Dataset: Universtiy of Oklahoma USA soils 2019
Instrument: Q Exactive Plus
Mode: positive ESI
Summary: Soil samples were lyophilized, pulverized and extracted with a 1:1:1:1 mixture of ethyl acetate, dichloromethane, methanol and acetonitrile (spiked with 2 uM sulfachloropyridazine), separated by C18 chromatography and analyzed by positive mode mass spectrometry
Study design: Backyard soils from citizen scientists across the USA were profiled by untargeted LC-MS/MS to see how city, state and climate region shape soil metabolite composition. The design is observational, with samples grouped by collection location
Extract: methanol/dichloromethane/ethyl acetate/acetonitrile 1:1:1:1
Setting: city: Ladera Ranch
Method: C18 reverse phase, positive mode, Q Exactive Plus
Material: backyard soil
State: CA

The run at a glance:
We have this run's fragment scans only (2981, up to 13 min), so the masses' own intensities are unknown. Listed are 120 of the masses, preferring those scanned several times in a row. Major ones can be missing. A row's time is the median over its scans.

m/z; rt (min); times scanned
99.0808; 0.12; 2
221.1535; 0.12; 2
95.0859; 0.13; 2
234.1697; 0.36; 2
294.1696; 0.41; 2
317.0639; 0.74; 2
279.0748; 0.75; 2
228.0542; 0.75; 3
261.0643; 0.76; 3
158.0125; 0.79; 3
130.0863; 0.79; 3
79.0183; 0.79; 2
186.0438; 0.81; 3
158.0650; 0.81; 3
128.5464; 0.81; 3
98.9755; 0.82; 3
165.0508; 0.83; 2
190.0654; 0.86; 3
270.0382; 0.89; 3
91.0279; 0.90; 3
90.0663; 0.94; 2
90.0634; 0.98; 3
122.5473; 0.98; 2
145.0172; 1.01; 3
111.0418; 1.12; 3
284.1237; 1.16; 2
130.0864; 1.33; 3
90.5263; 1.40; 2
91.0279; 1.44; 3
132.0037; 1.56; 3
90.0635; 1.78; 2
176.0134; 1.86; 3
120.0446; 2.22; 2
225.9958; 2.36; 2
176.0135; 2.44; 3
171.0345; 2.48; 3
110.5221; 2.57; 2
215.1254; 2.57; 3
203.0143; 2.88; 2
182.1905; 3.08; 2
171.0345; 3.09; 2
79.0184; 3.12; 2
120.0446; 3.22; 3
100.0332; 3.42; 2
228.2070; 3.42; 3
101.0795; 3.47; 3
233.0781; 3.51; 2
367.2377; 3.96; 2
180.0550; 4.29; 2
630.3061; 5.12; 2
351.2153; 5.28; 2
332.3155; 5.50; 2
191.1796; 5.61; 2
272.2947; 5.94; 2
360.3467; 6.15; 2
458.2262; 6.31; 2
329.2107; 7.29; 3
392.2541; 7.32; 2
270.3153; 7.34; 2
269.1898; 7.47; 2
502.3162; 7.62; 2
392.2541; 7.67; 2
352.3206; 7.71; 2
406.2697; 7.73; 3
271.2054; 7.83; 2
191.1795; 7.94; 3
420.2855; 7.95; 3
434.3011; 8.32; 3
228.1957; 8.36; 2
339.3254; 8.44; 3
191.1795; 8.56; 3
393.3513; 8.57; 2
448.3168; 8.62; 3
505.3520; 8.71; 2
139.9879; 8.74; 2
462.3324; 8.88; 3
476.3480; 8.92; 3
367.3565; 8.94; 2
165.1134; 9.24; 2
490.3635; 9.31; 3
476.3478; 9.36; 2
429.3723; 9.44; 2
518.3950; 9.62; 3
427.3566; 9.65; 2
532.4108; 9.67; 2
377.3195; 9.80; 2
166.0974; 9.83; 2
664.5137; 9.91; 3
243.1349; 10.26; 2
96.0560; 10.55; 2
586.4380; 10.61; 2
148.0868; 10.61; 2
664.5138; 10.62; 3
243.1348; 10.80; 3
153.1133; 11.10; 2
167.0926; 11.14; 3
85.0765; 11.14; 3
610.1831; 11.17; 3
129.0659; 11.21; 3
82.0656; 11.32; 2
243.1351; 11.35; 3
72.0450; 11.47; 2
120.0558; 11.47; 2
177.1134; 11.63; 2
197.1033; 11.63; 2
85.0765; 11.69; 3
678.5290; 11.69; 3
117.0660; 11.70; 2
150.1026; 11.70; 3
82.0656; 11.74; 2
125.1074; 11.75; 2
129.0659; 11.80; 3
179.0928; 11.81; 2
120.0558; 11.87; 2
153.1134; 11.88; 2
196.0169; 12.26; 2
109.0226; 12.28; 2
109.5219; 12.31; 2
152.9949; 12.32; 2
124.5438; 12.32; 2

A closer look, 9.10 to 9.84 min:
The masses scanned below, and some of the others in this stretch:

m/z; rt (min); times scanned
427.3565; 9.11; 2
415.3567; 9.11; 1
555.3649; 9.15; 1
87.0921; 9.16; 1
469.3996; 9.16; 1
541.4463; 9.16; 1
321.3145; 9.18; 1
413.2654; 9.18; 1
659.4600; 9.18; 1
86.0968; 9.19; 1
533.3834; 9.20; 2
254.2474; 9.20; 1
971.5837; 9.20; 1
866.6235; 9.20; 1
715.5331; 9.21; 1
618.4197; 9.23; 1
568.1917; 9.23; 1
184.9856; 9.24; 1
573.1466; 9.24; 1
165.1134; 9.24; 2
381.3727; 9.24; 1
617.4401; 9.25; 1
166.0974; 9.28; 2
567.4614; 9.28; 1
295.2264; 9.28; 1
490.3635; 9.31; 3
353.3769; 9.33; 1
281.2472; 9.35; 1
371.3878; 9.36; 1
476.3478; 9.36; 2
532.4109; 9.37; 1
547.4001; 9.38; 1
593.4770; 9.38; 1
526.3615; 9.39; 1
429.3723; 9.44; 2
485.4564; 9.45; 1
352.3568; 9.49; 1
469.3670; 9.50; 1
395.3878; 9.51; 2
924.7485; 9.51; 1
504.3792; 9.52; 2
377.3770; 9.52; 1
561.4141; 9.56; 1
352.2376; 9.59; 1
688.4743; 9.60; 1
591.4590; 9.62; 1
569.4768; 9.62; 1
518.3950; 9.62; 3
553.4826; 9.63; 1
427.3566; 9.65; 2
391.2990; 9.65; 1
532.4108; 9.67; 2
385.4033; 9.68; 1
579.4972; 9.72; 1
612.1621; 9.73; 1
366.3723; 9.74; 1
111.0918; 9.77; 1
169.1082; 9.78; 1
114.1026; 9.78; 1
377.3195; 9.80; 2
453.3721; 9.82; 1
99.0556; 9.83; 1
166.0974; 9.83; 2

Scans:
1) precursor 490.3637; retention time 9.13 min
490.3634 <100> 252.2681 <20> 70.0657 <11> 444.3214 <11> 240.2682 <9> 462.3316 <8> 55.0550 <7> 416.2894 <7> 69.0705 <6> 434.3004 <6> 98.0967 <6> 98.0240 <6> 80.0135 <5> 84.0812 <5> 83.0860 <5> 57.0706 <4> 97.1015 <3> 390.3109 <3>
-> Ion C28H48N3O4+, likely [M+H]+ of C28H47N3O4; structure open. (p = 0.93).
Annotated peaks: 490.3634: precursor; 462.3316: C26H44N3O4+; 444.3214: C26H42N3O3+; 434.3004: C24H40N3O4+; 390.3109: C23H40N3O2+; 252.2681: C17H34N+; 240.2682: C16H34N+; 98.0967: C6H12N+; 98.0240: C4H4NO2+; 97.1015: C7H13+; 84.0812: C5H10N+; 83.0860: C6H11+; 80.0135: C4H2NO+; 70.0657: C4H8N+; 69.0705: C5H9+; 57.0706: C4H9+; 55.0550: C4H7+

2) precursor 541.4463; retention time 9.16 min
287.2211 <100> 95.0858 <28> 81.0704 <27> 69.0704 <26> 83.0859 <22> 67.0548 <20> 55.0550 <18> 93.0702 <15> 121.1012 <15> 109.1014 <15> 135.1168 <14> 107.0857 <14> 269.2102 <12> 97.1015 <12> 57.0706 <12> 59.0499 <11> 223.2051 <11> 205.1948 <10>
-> Best ion formula, uncertain: C32H61O6+. (p = 0.80).
Annotated peaks: 287.2211: C16H31O4+; 223.2051: C15H27O+; 205.1948: C15H25+; 135.1168: C10H15+; 121.1012: C9H13+; 109.1014: C8H13+; 107.0857: C8H11+; 97.1015: C7H13+; 95.0858: C7H11+; 93.0702: C7H9+; 83.0859: C6H11+; 81.0704: C6H9+; 69.0704: C5H9+; 67.0548: C5H7+; 59.0499: C3H7O+; 57.0706: C4H9+; 55.0550: C4H7+

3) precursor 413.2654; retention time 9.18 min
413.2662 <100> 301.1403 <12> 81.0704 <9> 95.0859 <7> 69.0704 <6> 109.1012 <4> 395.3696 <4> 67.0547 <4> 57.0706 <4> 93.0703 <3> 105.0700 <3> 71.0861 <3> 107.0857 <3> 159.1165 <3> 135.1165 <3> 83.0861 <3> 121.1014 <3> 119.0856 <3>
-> Ion C24H38NaO4+, likely [M+Na]+ of C24H38O4; structure open. (p = 0.95).
Annotated peaks: 413.2662: precursor; 301.1403: C16H22NaO4+; 159.1165: C12H15+; 135.1165: C10H15+; 121.1014: C9H13+; 119.0856: C9H11+; 109.1012: C8H13+; 107.0857: C8H11+; 105.0700: C8H9+; 95.0859: C7H11+; 93.0703: C7H9+; 83.0861: C6H11+; 81.0704: C6H9+; 71.0861: C5H11+; 69.0704: C5H9+; 67.0547: C5H7+; 57.0706: C4H9+
Candidates for C24H38O4 [M+Na]+, with the chance of each: Diisooctyl phthalate, CC(C)CCCCCOC(=O)c1ccccc1C(=O)OCCCCCC(C)C 8%; Dioctyl Phthalate, CCCCCCCCOC(=O)c1ccccc1C(=O)OCCCCCCCC 8%; dioctyl benzene-1,4-dicarboxylate, CCCCCCCCOC(=O)c1ccc(C(=O)OCCCCCCCC)cc1 8%; Bis(2-ethylhexyl) terephthalate, CCCCC(CC)COC(=O)c1ccc(C(=O)OCC(CC)CCCC)cc1 7%; not listed 69%

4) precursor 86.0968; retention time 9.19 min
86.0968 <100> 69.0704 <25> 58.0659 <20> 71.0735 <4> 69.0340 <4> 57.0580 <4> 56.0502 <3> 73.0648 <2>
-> Ion C5H12N+, likely [M+H]+ of C5H11N; structure open. (p = 0.87).
Annotated peaks: 86.0968: precursor; 69.0704: C5H9+; 58.0659: C3H8N+; 56.0502: C3H6N+
Candidates for C5H11N [M+H]+, with the chance of each: Piperidine, C1CCNCC1 39%; 3-methylbutan-1-imine, CC(C)CC=N 10%; 2-methylbutan-1-imine, CCC(C)C=N 4%; not listed 47%

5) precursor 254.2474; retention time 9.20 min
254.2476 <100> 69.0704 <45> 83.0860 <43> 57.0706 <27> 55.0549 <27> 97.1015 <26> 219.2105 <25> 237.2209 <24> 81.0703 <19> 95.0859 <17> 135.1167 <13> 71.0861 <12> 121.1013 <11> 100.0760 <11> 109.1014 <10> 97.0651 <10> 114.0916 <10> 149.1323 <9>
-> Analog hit: FA 22:1 amide | [M+H]+ | delta -84.0939 | -C6H12. That gives C16H31NO ([M+H]+). Likely change: C6H12 fewer (shorter chain).
Annotated peaks: 254.2476: precursor; 237.2209: C16H29O+; 219.2105: C16H27+; 135.1167: C10H15+; 121.1013: C9H13+; 114.0916: C6H12NO+; 109.1014: C8H13+; 100.0760: C5H10NO+; 97.1015: C7H13+; 97.0651: C6H9O+; 95.0859: C7H11+; 83.0860: C6H11+; 81.0703: C6H9+; 71.0861: C5H11+; 69.0704: C5H9+; 57.0706: C4H9+; 55.0549: C4H7+

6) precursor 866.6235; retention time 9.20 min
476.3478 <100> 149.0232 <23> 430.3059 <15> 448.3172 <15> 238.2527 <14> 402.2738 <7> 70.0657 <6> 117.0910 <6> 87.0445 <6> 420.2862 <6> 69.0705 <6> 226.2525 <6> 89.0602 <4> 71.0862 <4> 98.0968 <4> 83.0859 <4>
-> Fragments with one fitting formula: 117.0910 C6H13O2+, 87.0445 C4H7O2+, 70.0657 C4H8N+, 69.0705 C5H9+. Formula: undetermined. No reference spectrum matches.

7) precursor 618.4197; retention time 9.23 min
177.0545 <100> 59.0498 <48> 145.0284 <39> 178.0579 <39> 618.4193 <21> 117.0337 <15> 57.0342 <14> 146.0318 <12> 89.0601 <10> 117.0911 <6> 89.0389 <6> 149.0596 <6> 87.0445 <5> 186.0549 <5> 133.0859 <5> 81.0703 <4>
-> Fragments with one fitting formula: 117.0911 C6H13O2+, 89.0601 C4H9O2+, 89.0389 C7H5+, 87.0445 C4H7O2+, 59.0498 C3H7O+. Formula: undetermined. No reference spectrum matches.

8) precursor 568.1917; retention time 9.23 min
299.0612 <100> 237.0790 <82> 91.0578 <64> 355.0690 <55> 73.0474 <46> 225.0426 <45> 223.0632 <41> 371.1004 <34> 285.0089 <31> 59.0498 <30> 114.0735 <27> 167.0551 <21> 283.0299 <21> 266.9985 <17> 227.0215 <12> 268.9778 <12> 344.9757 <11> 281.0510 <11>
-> Fragments with one fitting formula: 59.0498 C3H7O+. Formula: undetermined. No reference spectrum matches.

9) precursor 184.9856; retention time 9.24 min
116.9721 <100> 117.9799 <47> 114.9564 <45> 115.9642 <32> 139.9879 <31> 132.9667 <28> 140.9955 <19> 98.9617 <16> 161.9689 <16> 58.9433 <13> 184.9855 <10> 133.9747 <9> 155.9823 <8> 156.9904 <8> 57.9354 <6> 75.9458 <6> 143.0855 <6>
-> Reads as inorganic or metal-containing ion. (p = 0.80)

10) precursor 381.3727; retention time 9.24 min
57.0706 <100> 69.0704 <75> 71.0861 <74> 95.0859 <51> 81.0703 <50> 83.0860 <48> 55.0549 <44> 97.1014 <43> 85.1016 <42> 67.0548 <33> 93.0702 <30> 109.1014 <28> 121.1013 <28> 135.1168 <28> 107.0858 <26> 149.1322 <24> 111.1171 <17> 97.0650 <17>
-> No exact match. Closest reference: FA 22:1 ([M+H]+ 339.3258), shifted by +42.0470 (+C3H6). That gives C25H48O2 ([M+H]+). Probably C3H6 more (longer chain); the site is not known. The scaffold is a hypothesis.
Annotated peaks: 149.1322: C11H17+; 135.1168: C10H15+; 121.1013: C9H13+; 111.1171: C8H15+; 109.1014: C8H13+; 107.0858: C8H11+; 97.1014: C7H13+; 97.0650: C6H9O+; 95.0859: C7H11+; 93.0702: C7H9+; 85.1016: C6H13+; 83.0860: C6H11+; 81.0703: C6H9+; 71.0861: C5H11+; 69.0704: C5H9+; 67.0548: C5H7+; 57.0706: C4H9+; 55.0549: C4H7+

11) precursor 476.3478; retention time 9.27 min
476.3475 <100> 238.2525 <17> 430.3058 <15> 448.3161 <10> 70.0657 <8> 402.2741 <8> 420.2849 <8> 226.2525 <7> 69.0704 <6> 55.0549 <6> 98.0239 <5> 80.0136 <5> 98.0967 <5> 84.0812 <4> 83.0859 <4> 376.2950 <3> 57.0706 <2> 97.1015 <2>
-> Best ion formula, uncertain: C27H46N3O4+. (p = 0.78).
Annotated peaks: 476.3475: precursor; 448.3161: C25H42N3O4+; 430.3058: C25H40N3O3+; 420.2849: C23H38N3O4+; 402.2741: C23H36N3O3+; 376.2950: C22H38N3O2+; 238.2525: C16H32N+; 226.2525: C15H32N+; 98.0967: C6H12N+; 98.0239: C4H4NO2+; 97.1015: C7H13+; 84.0812: C5H10N+; 83.0859: C6H11+; 80.0136: C4H2NO+; 70.0657: C4H8N+; 69.0704: C5H9+; 57.0706: C4H9+; 55.0549: C4H7+

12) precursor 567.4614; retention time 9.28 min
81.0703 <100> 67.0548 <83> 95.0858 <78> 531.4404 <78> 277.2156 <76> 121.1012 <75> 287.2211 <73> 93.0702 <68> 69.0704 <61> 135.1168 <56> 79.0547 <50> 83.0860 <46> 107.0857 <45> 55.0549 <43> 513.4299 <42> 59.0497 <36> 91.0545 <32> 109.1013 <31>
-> Ion C34H63O6+; neutral C34H62O6, RDBE 4; structure open.
Annotated peaks: 531.4404: C34H59O4+; 513.4299: C34H57O3+; 287.2211: C16H31O4+; 277.2156: C18H29O2+; 135.1168: C10H15+; 121.1012: C9H13+; 109.1013: C8H13+; 107.0857: C8H11+; 95.0858: C7H11+; 93.0702: C7H9+; 91.0545: C7H7+; 83.0860: C6H11+; 81.0703: C6H9+; 79.0547: C6H7+; 69.0704: C5H9+; 67.0548: C5H7+; 59.0497: C3H7O+; 55.0549: C4H7+

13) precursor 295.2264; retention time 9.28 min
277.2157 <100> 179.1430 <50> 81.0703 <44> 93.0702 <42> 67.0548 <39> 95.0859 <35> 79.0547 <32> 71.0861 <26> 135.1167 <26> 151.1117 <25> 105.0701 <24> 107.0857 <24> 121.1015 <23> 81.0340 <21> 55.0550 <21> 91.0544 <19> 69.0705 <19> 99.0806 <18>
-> Ion C18H31O3+, likely [M+H]+ of C18H30O3; structure open. (p = 0.91).
Annotated peaks: 277.2157: C18H29O2+; 179.1430: C12H19O+; 151.1117: C10H15O+; 135.1167: C10H15+; 121.1015: C9H13+; 107.0857: C8H11+; 105.0701: C8H9+; 99.0806: C6H11O+; 95.0859: C7H11+; 93.0702: C7H9+; 91.0544: C7H7+; 81.0703: C6H9+; 81.0340: C5H5O+; 79.0547: C6H7+; 71.0861: C5H11+; 69.0705: C5H9+; 67.0548: C5H7+; 55.0550: C4H7+

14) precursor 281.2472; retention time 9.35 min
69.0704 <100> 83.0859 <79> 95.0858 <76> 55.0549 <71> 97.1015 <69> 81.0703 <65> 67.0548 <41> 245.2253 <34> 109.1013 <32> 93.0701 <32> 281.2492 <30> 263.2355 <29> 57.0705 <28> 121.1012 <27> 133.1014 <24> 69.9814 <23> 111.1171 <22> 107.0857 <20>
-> Ion formula C18H33O2+; adduct and structure open. (p = 1.00). Class: Fatty Acyls.
Annotated peaks: 281.2492: precursor; 133.1014: C10H13+; 121.1012: C9H13+; 111.1171: C8H15+; 109.1013: C8H13+; 107.0857: C8H11+; 97.1015: C7H13+; 95.0858: C7H11+; 93.0701: C7H9+; 83.0859: C6H11+; 81.0703: C6H9+; 69.0704: C5H9+; 67.0548: C5H7+; 57.0705: C4H9+; 55.0549: C4H7+

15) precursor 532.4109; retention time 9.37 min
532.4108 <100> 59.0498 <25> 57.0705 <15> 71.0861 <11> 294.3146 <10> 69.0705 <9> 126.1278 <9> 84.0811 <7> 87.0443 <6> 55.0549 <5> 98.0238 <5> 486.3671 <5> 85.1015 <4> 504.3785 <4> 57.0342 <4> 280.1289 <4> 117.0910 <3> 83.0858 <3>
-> Tentative formulas, best first: C31H54N3O4+, score 0.53. Top candidate: [M+H]+ of C31H53N3O4. Assuming C31H54N3O4+: assigned ions: 504.3785 C29H50N3O4+, 294.3146 C20H40N+, 280.1289 C13H18N3O4+, 126.1278 C8H16N+, 117.0910 C6H13O2+, 98.0238 C4H4NO2+, 87.0443 C4H7O2+, 85.1015 C6H13+, 84.0811 C5H10N+, 83.0858 C6H11+, 71.0861 C5H11+, 69.0705 C5H9+, 59.0498 C3H7O+, 57.0705 C4H9+, 57.0342 C3H5O+, 55.0549 C4H7+. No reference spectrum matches.

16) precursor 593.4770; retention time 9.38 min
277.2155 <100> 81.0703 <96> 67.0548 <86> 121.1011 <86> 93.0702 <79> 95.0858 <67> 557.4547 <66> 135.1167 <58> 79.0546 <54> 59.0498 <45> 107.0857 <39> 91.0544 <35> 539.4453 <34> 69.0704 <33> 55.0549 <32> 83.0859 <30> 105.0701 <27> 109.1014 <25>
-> Best ion formula, uncertain: C36H65O6+. This spectrum alone may not be enough to confirm it. (p = 0.64).
Annotated peaks: 557.4547: C36H61O4+; 539.4453: C36H59O3+; 277.2155: C18H29O2+; 135.1167: C10H15+; 121.1011: C9H13+; 109.1014: C8H13+; 107.0857: C8H11+; 105.0701: C8H9+; 95.0858: C7H11+; 93.0702: C7H9+; 91.0544: C7H7+; 83.0859: C6H11+; 81.0703: C6H9+; 79.0546: C6H7+; 69.0704: C5H9+; 67.0548: C5H7+; 59.0498: C3H7O+; 55.0549: C4H7+

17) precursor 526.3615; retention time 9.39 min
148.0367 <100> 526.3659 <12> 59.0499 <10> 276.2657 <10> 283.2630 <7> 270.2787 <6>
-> Ion C29H49N3NaO4+, likely [M+Na]+ of C29H49N3O4; structure open. Another ion of the same compound would help confirm this. (p = 0.72).
Annotated peaks: 526.3659: precursor; 283.2630: C18H35O2+; 270.2787: C17H36NO+; 148.0367: C6H7NNaO2+; 59.0499: C3H7O+

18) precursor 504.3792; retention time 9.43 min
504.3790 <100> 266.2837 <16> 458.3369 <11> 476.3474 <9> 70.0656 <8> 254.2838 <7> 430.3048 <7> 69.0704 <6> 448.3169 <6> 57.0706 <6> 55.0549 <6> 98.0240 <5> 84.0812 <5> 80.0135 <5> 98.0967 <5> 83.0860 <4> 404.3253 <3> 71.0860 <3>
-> Ion C29H50N3O4+, likely [M+H]+ of C29H49N3O4; structure open. (p = 0.78).
Annotated peaks: 504.3790: precursor; 476.3474: C27H46N3O4+; 458.3369: C27H44N3O3+; 448.3169: C25H42N3O4+; 266.2837: C18H36N+; 254.2838: C17H36N+; 98.0967: C6H12N+; 98.0240: C4H4NO2+; 84.0812: C5H10N+; 83.0860: C6H11+; 80.0135: C4H2NO+; 71.0860: C5H11+; 70.0656: C4H8N+; 69.0704: C5H9+; 57.0706: C4H9+; 55.0549: C4H7+

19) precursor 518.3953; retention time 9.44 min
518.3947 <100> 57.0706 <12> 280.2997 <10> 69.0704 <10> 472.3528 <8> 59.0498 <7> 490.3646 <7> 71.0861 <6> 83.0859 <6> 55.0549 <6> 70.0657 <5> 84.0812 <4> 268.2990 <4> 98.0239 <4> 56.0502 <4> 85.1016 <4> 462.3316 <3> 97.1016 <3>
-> Ion C30H52N3O4+, likely [M+H]+ of C30H51N3O4; structure open. (p = 0.82).
Annotated peaks: 518.3947: precursor; 490.3646: C28H48N3O4+; 472.3528: C28H46N3O3+; 462.3316: C26H44N3O4+; 280.2997: C19H38N+; 98.0239: C4H4NO2+; 97.1016: C7H13+; 85.1016: C6H13+; 84.0812: C5H10N+; 83.0859: C6H11+; 71.0861: C5H11+; 70.0657: C4H8N+; 69.0704: C5H9+; 59.0498: C3H7O+; 57.0706: C4H9+; 56.0502: C3H6N+; 55.0549: C4H7+

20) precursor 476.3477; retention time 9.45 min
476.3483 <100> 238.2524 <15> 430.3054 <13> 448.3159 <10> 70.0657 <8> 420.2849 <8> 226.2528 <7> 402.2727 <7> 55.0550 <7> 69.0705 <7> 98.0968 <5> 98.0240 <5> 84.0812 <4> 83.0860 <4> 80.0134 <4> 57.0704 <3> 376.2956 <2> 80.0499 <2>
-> Best ion formula, uncertain: C27H46N3O4+. (p = 0.78).
Annotated peaks: 476.3483: precursor; 448.3159: C25H42N3O4+; 430.3054: C25H40N3O3+; 420.2849: C23H38N3O4+; 376.2956: C22H38N3O2+; 238.2524: C16H32N+; 226.2528: C15H32N+; 98.0968: C6H12N+; 98.0240: C4H4NO2+; 84.0812: C5H10N+; 83.0860: C6H11+; 80.0499: C5H6N+; 80.0134: C4H2NO+; 70.0657: C4H8N+; 69.0705: C5H9+; 57.0704: C4H9+; 55.0550: C4H7+

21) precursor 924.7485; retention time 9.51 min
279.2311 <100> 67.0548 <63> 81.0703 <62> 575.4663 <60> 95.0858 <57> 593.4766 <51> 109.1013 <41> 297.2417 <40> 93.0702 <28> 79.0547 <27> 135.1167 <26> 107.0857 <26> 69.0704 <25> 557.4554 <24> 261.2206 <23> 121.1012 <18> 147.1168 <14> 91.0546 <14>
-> Best ion formula, uncertain: C54H102NO10+.
Annotated peaks: 593.4766: C36H65O6+; 575.4663: C36H63O5+; 297.2417: C18H33O3+; 279.2311: C18H31O2+; 261.2206: C18H29O+; 147.1168: C11H15+; 135.1167: C10H15+; 121.1012: C9H13+; 109.1013: C8H13+; 107.0857: C8H11+; 95.0858: C7H11+; 93.0702: C7H9+; 91.0546: C7H7+; 81.0703: C6H9+; 79.0547: C6H7+; 69.0704: C5H9+; 67.0548: C5H7+

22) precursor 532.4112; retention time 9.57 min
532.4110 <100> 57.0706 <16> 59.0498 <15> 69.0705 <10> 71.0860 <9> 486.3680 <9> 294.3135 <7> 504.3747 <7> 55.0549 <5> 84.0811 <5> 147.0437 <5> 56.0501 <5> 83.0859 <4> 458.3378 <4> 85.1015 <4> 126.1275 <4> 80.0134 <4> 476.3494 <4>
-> Neutral losses: C4H8 to 476.3494. Fragments with one fitting formula: 126.1275 C8H16N+, 85.1015 C6H13+, 84.0811 C5H10N+, 83.0859 C6H11+, 80.0134 C4H2NO+, 71.0860 C5H11+, 69.0705 C5H9+, 59.0498 C3H7O+, 57.0706 C4H9+, 56.0501 C3H6N+, 55.0549 C4H7+. Possible markers: 84.0811 (lysine or pipecolate immonium). Tentative formulas, best first: C31H54N3O4+, score 0.24. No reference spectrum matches.

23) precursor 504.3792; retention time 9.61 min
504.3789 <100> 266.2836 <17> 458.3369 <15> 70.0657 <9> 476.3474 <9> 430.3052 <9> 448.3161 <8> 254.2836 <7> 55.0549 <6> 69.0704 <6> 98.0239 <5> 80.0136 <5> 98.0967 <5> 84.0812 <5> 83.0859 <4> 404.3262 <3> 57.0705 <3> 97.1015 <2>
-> Ion C29H50N3O4+, likely [M+H]+ of C29H49N3O4; structure open. (p = 0.78).
Annotated peaks: 504.3789: precursor; 476.3474: C27H46N3O4+; 458.3369: C27H44N3O3+; 448.3161: C25H42N3O4+; 430.3052: C25H40N3O3+; 404.3262: C24H42N3O2+; 266.2836: C18H36N+; 254.2836: C17H36N+; 98.0967: C6H12N+; 98.0239: C4H4NO2+; 97.1015: C7H13+; 84.0812: C5H10N+; 83.0859: C6H11+; 80.0136: C4H2NO+; 70.0657: C4H8N+; 69.0704: C5H9+; 57.0705: C4H9+; 55.0549: C4H7+

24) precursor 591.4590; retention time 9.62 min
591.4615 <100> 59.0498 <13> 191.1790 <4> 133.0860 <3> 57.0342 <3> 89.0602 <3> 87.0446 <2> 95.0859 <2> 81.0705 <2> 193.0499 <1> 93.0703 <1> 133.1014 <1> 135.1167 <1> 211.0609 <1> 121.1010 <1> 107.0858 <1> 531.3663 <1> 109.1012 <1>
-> Fragments with one fitting formula: 135.1167 C10H15+, 133.1014 C10H13+, 133.0860 C6H13O3+, 121.1010 C9H13+, 109.1012 C8H13+, 107.0858 C8H11+, 95.0859 C7H11+, 93.0703 C7H9+, 89.0602 C4H9O2+, 87.0446 C4H7O2+, 81.0705 C6H9+, 59.0498 C3H7O+. Possible markers: 133.0860 (polyethylene glycol unit), 89.0602 (polyethylene glycol unit). Formula: undetermined. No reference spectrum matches.

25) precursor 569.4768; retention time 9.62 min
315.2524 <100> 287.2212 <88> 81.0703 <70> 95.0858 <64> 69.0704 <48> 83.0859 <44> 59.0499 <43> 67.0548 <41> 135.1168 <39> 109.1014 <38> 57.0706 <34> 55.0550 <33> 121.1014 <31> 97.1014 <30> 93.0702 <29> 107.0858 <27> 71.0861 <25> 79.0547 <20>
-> Tentative formulas, best first: C34H65O6+, score 0.87. Top candidate: [M+H]+ of C34H64O6. Assuming C34H65O6+: assigned ions: 315.2524 C18H35O4+, 287.2212 C16H31O4+, 135.1168 C10H15+, 121.1014 C9H13+, 109.1014 C8H13+, 107.0858 C8H11+, 97.1014 C7H13+, 95.0858 C7H11+, 93.0702 C7H9+, 83.0859 C6H11+, 81.0703 C6H9+, 79.0547 C6H7+, 71.0861 C5H11+, 69.0704 C5H9+, 67.0548 C5H7+, 59.0499 C3H7O+, 57.0706 C4H9+, 55.0550 C4H7+. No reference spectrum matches.

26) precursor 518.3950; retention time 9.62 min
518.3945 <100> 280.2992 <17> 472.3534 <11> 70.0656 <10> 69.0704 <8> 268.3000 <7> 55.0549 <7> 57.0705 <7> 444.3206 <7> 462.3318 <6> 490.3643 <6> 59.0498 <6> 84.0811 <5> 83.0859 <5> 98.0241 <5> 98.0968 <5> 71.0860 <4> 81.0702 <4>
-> Ion C30H52N3O4+, likely [M+H]+ of C30H51N3O4; structure open. (p = 0.83).
Annotated peaks: 518.3945: precursor; 490.3643: C28H48N3O4+; 472.3534: C28H46N3O3+; 462.3318: C26H44N3O4+; 280.2992: C19H38N+; 268.3000: C18H38N+; 98.0968: C6H12N+; 98.0241: C4H4NO2+; 84.0811: C5H10N+; 83.0859: C6H11+; 81.0702: C6H9+; 71.0860: C5H11+; 70.0656: C4H8N+; 69.0704: C5H9+; 59.0498: C3H7O+; 57.0705: C4H9+; 55.0549: C4H7+

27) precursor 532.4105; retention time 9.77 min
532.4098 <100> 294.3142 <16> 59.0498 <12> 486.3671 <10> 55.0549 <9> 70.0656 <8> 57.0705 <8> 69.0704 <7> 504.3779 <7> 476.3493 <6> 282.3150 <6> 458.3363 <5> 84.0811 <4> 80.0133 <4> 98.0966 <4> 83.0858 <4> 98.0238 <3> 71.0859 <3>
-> Neutral losses: C4H8 to 476.3493. Fragments with one fitting formula: 98.0966 C6H12N+, 98.0238 C4H4NO2+, 84.0811 C5H10N+, 83.0858 C6H11+, 80.0133 C4H2NO+, 71.0859 C5H11+, 70.0656 C4H8N+, 69.0704 C5H9+, 59.0498 C3H7O+, 57.0705 C4H9+, 55.0549 C4H7+. Possible markers: 84.0811 (lysine or pipecolate immonium), 70.0656 (proline immonium). Formula: undetermined. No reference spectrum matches.

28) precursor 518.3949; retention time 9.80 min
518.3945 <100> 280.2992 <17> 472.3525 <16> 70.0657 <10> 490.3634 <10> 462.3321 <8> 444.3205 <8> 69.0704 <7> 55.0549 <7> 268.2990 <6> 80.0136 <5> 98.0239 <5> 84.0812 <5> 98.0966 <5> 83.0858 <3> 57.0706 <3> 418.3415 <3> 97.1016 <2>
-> Ion C30H52N3O4+, likely [M+H]+ of C30H51N3O4; structure open. (p = 0.83).
Annotated peaks: 518.3945: precursor; 490.3634: C28H48N3O4+; 472.3525: C28H46N3O3+; 462.3321: C26H44N3O4+; 418.3415: C25H44N3O2+; 280.2992: C19H38N+; 98.0966: C6H12N+; 98.0239: C4H4NO2+; 97.1016: C7H13+; 84.0812: C5H10N+; 83.0858: C6H11+; 80.0136: C4H2NO+; 70.0657: C4H8N+; 69.0704: C5H9+; 57.0706: C4H9+; 55.0549: C4H7+

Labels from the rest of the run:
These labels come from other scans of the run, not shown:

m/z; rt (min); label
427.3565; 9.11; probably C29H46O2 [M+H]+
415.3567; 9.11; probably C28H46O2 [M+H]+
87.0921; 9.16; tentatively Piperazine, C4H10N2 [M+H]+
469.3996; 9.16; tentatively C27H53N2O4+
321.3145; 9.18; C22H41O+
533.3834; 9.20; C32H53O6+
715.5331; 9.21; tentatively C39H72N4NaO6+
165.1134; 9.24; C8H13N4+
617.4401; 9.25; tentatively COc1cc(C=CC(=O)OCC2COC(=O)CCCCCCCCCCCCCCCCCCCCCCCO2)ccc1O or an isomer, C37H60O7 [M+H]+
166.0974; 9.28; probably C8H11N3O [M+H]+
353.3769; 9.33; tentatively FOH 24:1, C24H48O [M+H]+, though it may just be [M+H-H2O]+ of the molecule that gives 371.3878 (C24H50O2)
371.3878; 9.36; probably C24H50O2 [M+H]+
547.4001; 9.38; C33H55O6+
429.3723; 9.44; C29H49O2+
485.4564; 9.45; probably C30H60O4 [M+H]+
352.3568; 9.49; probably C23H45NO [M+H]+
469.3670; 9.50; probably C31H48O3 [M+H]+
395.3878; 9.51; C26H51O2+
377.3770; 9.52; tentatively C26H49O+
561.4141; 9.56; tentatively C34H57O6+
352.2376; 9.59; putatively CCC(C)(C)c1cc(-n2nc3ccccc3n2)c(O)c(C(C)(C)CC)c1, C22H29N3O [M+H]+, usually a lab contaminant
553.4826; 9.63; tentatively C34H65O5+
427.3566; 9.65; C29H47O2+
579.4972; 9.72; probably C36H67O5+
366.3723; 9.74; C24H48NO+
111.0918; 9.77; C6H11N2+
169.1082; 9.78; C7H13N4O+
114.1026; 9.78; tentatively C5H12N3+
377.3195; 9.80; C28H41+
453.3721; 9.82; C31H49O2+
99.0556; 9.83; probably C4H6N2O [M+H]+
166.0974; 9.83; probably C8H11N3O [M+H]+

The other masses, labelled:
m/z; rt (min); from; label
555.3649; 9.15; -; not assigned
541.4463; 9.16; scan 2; tentatively C32H61O6+
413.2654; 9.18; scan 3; probably C24H38O4 [M+Na]+
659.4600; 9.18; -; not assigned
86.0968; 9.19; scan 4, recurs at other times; probably C5H11N [M+H]+ (perhaps background, or a peak's tail)
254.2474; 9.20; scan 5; probably C16H31NO [M+H]+
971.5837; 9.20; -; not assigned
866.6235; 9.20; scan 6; not assigned
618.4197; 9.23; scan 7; not assigned
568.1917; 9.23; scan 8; not assigned
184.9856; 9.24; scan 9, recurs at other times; probably an inorganic or metal-containing ion (perhaps background, or a peak's tail)
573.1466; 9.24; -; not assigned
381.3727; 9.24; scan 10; probably C25H48O2 [M+H]+
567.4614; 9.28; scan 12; C34H63O6+
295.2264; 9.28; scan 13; probably C18H30O3 [M+H]+
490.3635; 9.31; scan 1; probably C28H47N3O4 [M+H]+
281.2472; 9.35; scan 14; C18H33O2+
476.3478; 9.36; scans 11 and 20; tentatively C27H46N3O4+
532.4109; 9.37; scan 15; not assigned
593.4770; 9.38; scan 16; tentatively C36H65O6+
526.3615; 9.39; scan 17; probably C29H49N3O4 [M+Na]+
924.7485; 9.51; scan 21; tentatively C54H102NO10+
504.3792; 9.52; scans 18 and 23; probably C29H49N3O4 [M+H]+
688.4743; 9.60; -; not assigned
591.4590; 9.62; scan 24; not assigned
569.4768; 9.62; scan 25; not assigned
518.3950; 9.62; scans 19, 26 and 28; probably C30H51N3O4 [M+H]+
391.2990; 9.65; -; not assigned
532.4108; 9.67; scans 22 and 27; not assigned
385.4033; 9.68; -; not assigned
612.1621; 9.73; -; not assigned